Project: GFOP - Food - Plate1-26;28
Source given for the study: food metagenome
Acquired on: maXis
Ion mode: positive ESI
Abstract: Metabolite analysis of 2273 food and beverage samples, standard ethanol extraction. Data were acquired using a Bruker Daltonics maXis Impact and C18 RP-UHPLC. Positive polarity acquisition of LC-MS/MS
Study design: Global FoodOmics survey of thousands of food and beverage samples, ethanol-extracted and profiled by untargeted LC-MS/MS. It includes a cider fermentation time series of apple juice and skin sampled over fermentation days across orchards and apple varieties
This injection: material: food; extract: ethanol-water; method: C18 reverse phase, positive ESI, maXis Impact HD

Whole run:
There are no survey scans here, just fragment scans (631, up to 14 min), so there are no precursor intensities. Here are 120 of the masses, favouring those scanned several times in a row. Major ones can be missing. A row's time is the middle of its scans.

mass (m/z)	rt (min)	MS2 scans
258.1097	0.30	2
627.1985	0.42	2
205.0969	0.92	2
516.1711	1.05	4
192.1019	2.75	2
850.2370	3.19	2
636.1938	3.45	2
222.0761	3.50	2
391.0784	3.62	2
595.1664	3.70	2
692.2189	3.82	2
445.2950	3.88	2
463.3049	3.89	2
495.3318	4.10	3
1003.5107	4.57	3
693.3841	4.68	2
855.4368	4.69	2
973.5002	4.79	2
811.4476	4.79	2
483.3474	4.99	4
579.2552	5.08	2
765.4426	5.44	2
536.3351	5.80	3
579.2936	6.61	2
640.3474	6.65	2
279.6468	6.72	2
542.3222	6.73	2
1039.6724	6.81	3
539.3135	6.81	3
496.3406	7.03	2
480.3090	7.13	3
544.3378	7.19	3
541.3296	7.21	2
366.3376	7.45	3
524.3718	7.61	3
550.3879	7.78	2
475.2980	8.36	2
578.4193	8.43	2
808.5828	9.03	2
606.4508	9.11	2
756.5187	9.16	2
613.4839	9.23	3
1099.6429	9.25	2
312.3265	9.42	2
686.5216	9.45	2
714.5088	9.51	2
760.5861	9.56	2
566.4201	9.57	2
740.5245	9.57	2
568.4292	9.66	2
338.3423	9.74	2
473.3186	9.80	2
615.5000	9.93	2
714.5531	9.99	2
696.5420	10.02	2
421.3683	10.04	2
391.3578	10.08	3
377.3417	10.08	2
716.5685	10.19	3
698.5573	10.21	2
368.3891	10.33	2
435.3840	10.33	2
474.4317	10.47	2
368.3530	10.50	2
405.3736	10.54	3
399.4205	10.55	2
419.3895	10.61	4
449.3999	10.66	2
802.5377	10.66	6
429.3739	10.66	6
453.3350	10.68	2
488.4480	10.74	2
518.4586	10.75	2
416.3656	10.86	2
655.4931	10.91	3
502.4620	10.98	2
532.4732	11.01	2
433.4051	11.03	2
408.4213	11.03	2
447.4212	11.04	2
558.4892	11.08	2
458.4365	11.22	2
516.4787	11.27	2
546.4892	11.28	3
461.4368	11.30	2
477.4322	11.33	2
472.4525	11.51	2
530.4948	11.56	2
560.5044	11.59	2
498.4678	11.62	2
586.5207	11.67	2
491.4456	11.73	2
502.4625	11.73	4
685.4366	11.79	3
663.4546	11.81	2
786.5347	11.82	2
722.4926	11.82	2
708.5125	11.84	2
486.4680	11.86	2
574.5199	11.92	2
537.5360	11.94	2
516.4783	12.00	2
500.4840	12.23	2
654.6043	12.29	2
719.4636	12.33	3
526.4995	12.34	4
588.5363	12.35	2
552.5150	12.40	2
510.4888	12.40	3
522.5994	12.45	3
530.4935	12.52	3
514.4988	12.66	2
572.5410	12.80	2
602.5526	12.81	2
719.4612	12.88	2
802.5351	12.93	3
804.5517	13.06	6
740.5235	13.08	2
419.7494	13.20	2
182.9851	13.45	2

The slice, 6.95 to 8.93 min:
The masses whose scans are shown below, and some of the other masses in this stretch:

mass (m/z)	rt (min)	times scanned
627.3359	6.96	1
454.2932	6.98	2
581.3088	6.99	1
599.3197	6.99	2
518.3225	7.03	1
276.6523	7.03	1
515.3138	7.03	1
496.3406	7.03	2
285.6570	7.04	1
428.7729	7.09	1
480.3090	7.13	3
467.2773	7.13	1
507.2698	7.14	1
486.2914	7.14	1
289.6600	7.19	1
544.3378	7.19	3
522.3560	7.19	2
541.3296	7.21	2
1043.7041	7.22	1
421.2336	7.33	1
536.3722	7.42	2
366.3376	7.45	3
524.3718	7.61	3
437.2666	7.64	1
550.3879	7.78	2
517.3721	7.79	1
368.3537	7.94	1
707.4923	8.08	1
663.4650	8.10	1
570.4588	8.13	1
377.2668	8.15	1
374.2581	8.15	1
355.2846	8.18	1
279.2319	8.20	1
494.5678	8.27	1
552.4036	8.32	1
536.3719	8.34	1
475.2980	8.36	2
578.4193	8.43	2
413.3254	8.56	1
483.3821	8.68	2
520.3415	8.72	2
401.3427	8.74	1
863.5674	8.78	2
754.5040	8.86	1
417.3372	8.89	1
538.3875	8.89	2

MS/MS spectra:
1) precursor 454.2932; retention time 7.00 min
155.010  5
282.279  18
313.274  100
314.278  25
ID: [M+H]+ of LPE 16:0, C21H44NO7P (rule-based lipid annotation).
Peak assignments: 155.010 C3H8O5P+; 282.279 C18H36NO+; 313.274 C19H37O3+

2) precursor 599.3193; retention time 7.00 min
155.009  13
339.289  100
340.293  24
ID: C27H52O12P+; most likely C27H51O12P as [M+H]+. No structure assigned. Likely class: Glycerophospholipids.
Peak assignments: 339.289 C21H39O3+

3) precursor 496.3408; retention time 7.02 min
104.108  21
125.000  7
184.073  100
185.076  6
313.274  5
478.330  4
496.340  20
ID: [M+H]+ of LPC 16:0, C24H50NO7P (rule-based lipid annotation).
Peak assignments: 104.108 C5H14NO+; 125.000 C2H6O4P+; 184.073 C5H15NO4P+; 313.274 C19H37O3+; 478.330 C24H49NO6P+; 496.340 precursor

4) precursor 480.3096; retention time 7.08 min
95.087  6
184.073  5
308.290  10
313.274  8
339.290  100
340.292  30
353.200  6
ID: lysophosphatidylethanolamine; LPE 18:1; C23H46NO7P; [M+H]+. Double-bond position and branching are not determined.
Peak assignments: 313.274 C19H37O3+; 339.290 C21H39O3+

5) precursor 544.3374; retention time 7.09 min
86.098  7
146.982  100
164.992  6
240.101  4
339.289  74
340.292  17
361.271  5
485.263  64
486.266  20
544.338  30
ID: C26H52NNaO7P+; most likely C26H52NO7P as [M+Na]+. No structure assigned. Likely class: Glycerophospholipids.
Peak assignments: 146.982 C2H5NaO4P+; 164.992 C2H7NaO5P+; 339.289 C21H39O3+; 361.271 C21H38NaO3+; 485.263 C23H43NaO7P+; 544.338 precursor

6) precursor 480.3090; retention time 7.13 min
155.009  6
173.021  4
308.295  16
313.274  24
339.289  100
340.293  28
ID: Level 3: LPE 18:1 | C23H46NO7P | [M+H]+. Double-bond position and branching are not determined.
Peak assignments: 173.021 C3H10O6P+; 308.295 C20H38NO+; 313.274 C19H37O3+; 339.289 C21H39O3+

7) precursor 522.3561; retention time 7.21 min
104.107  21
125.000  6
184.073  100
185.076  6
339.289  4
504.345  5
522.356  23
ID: Comes out with scan 5, and the two masses fit one molecule, C26H52NO7P, as [M+Na]+ there and [M+H]+ here. Fragments are those of a lysophosphatidylcholine. Mass fits LPC 18:1, C26H52NO7P, as [M+H]+.
Peak assignments: 104.107 C5H14NO+; 125.000 C2H6O4P+; 184.073 C5H15NO4P+; 339.289 C21H39O3+; 504.345 C26H51NO6P+; 522.356 precursor

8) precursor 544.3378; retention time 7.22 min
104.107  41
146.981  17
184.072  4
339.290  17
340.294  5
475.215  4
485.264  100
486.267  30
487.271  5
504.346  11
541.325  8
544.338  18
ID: Elutes with scan 7, and together they fit one molecule, C26H52NO7P, as [M+H]+ there and [M+Na]+ here. That would make the ion C26H52NNaO7P+.
Peak assignments: 104.107 C5H14NO+; 146.981 C2H5NaO4P+; 339.290 C21H39O3+; 485.264 C23H43NaO7P+; 504.346 C26H51NO6P+

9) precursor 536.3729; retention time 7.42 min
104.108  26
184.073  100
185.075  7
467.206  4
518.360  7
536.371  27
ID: Level 3: LPC 19:1 | C27H54NO7P | [M+H]+.
Peak assignments: 104.108 C5H14NO+; 184.073 C5H15NO4P+; 518.360 C27H53NO6P+; 536.371 precursor

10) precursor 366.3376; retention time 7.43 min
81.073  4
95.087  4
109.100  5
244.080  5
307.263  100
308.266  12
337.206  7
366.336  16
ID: Ion formula C23H44NO2+; adduct and structure open. This scan alone may not settle the call.
Peak assignments: 307.263 C20H35O2+; 366.336 precursor

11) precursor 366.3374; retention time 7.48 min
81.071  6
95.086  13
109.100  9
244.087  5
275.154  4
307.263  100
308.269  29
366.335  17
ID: Ion formula C23H44NO2+; adduct and structure open. This scan alone may not settle the call.
Peak assignments: 95.086 C7H11+; 307.263 C20H35O2+; 366.335 precursor

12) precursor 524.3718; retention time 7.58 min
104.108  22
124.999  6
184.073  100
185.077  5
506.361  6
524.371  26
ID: lysophosphatidylcholine; LPC 18:0; C26H54NO7P; [M+H]+. Branching and the place of the chain on the backbone are not determined.
Peak assignments: 104.108 C5H14NO+; 184.073 C5H15NO4P+; 506.361 C26H53NO6P+; 524.371 precursor

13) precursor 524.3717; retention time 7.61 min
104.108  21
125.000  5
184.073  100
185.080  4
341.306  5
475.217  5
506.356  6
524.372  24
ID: [M+H]+ of LPC 18:0, C26H54NO7P (rule-based lipid annotation).
Peak assignments: 125.000 C2H6O4P+; 184.073 C5H15NO4P+; 185.080 C9H13O4+; 341.306 C21H41O3+; 524.372 precursor

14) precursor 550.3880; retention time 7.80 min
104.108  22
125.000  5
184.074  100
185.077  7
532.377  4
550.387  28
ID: [M+H]+ of LPC 20:1, C28H56NO7P (rule-based lipid annotation).
Peak assignments: 104.108 C5H14NO+; 125.000 C2H6O4P+; 184.074 C5H15NO4P+; 532.377 C28H55NO6P+; 550.387 precursor

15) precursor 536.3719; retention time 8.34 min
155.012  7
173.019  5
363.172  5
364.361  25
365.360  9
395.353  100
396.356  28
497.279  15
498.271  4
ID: [M+H]+ of LPE 22:1, C27H54NO7P (rule-based lipid annotation).
Peak assignments: 395.353 C25H47O3+

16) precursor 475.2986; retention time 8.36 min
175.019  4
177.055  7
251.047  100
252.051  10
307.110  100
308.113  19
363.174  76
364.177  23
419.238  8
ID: C28H44O4P+; most likely C28H43O4P as [M+H]+. No structure assigned. Likely class: Organic phosphoric acids and derivatives.
Peak assignments: 251.047 C12H12O4P+; 307.110 C16H20O4P+; 363.174 C20H28O4P+

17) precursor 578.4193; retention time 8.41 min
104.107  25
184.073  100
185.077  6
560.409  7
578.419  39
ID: LPC 22:1, C30H60NO7P, [M+H]+; lysophosphatidylcholine by its class-specific fragments.
Peak assignments: 104.107 C5H14NO+; 184.073 C5H15NO4P+; 560.409 C30H59NO6P+; 578.419 precursor

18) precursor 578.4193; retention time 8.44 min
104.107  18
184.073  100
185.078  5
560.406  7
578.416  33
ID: Level 3: LPC 22:1 | C30H60NO7P | [M+H]+.
Peak assignments: 104.107 C5H14NO+; 184.073 C5H15NO4P+; 560.406 C30H59NO6P+; 578.416 precursor

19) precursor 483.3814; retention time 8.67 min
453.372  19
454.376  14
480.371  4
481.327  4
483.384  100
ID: Ion formula C30H52NaO3+; adduct and structure open. This scan alone may not settle the call.

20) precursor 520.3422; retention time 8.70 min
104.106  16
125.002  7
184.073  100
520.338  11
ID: C26H51NO7P+; most likely C26H50NO7P as [M+H]+. No structure assigned.
Peak assignments: 104.106 C5H14NO+; 184.073 C5H15NO4P+; 520.338 precursor

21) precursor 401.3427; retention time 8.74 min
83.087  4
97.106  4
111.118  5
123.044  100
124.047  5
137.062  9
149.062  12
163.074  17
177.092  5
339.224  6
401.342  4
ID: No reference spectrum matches. Ranked ion formulas (unconfirmed): C27H45O2+, score 0.23. Low-mass fragments fit 123.044 C7H7O2+.

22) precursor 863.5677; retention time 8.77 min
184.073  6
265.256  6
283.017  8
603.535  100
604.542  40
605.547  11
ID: C45H84O13P+; most likely C45H83O13P as [M+H]+. No structure assigned.
Peak assignments: 603.535 C39H71O4+; 604.542 C39H72O4+•

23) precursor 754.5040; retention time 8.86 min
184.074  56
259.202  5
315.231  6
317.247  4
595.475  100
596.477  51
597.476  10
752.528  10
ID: Ion formula C41H73NO9P+; adduct and structure open. Likely class: Glycerophospholipids.
Peak assignments: 184.074 C5H15NO4P+; 315.231 C21H31O2+; 317.247 C21H33O2+; 595.475 C39H63O4+

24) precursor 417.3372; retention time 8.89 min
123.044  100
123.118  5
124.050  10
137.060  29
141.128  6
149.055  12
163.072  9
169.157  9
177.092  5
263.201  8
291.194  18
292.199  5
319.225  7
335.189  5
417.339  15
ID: Ion formula C27H45O3+; adduct and structure open.
Peak assignments: 123.044 C7H7O2+; 137.060 C8H9O2+; 141.128 C9H17O+; 177.092 C11H13O2+; 263.201 C17H27O2+; 291.194 C18H27O3+; 417.339 precursor

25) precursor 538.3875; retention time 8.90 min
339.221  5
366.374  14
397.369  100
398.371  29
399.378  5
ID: lysophosphatidylethanolamine; LPE 22:0; C27H56NO7P; [M+H]+.
Peak assignments: 366.374 C24H48NO+; 397.369 C25H49O3+

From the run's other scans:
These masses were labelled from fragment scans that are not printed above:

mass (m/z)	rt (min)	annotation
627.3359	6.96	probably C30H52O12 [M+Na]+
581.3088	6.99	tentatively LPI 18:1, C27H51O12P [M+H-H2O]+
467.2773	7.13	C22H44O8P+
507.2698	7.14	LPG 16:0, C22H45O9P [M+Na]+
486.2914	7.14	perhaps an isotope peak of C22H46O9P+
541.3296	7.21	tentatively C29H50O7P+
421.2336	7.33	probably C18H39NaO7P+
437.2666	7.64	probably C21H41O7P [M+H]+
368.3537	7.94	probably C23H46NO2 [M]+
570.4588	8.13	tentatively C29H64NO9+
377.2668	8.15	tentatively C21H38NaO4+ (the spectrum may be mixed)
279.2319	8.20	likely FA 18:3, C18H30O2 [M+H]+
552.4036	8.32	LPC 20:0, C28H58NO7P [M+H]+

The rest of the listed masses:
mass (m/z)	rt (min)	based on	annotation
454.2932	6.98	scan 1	LPE 16:0, C21H44NO7P [M+H]+
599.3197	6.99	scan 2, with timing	probably [M+H]+ of the molecule that gives 581.3088 (tentatively LPI 18:1)
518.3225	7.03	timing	probably [M+Na]+ of the molecule that gives 496.3406 (LPC 16:0)
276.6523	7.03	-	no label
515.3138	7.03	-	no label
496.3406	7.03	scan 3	LPC 16:0, C24H50NO7P [M+H]+
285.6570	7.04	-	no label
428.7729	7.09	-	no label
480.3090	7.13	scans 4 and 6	LPE 18:1, C23H46NO7P [M+H]+
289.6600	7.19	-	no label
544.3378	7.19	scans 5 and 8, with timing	probably [M+Na]+ of the molecule that gives 522.3560 (LPC 18:1)
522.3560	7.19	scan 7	LPC 18:1, C26H52NO7P [M+H]+
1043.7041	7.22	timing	probably [2M+H]+ of the molecule that gives 522.3560 (LPC 18:1)
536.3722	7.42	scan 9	LPC 19:1, C27H54NO7P [M+H]+
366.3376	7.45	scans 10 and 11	probably C23H44NO2+
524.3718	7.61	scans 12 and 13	LPC 18:0, C26H54NO7P [M+H]+
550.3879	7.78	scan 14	LPC 20:1, C28H56NO7P [M+H]+
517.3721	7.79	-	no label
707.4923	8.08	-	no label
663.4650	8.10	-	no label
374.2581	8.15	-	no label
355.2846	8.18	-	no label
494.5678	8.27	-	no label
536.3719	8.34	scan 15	LPE 22:1, C27H54NO7P [M+H]+
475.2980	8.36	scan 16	probably C28H43O4P [M+H]+
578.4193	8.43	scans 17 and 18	LPC 22:1, C30H60NO7P [M+H]+
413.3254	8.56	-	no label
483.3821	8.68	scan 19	probably C30H52NaO3+
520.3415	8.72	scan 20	probably C26H50NO7P [M+H]+
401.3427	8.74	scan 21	no label
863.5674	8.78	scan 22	probably C45H83O13P [M+H]+
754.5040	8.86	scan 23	C41H73NO9P+
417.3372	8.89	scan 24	C27H45O3+
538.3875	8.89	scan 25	LPE 22:0, C27H56NO7P [M+H]+

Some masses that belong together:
- At 6.99 min, 2 masses probably come from one molecule, tentatively LPI 18:1 (C27H51O12P): 581.3088 [M+H-H2O]+ and 599.3197 [M+H]+.
- At 7.03 min, 2 masses probably come from one molecule, LPC 16:0 (C24H50NO7P): 496.3406 [M+H]+ and 518.3225 [M+Na]+.
- At 7.19 min, 3 masses probably come from one molecule, LPC 18:1 (C26H52NO7P): 522.3560 [M+H]+, 544.3378 [M+Na]+ and 1043.7041 [2M+H]+.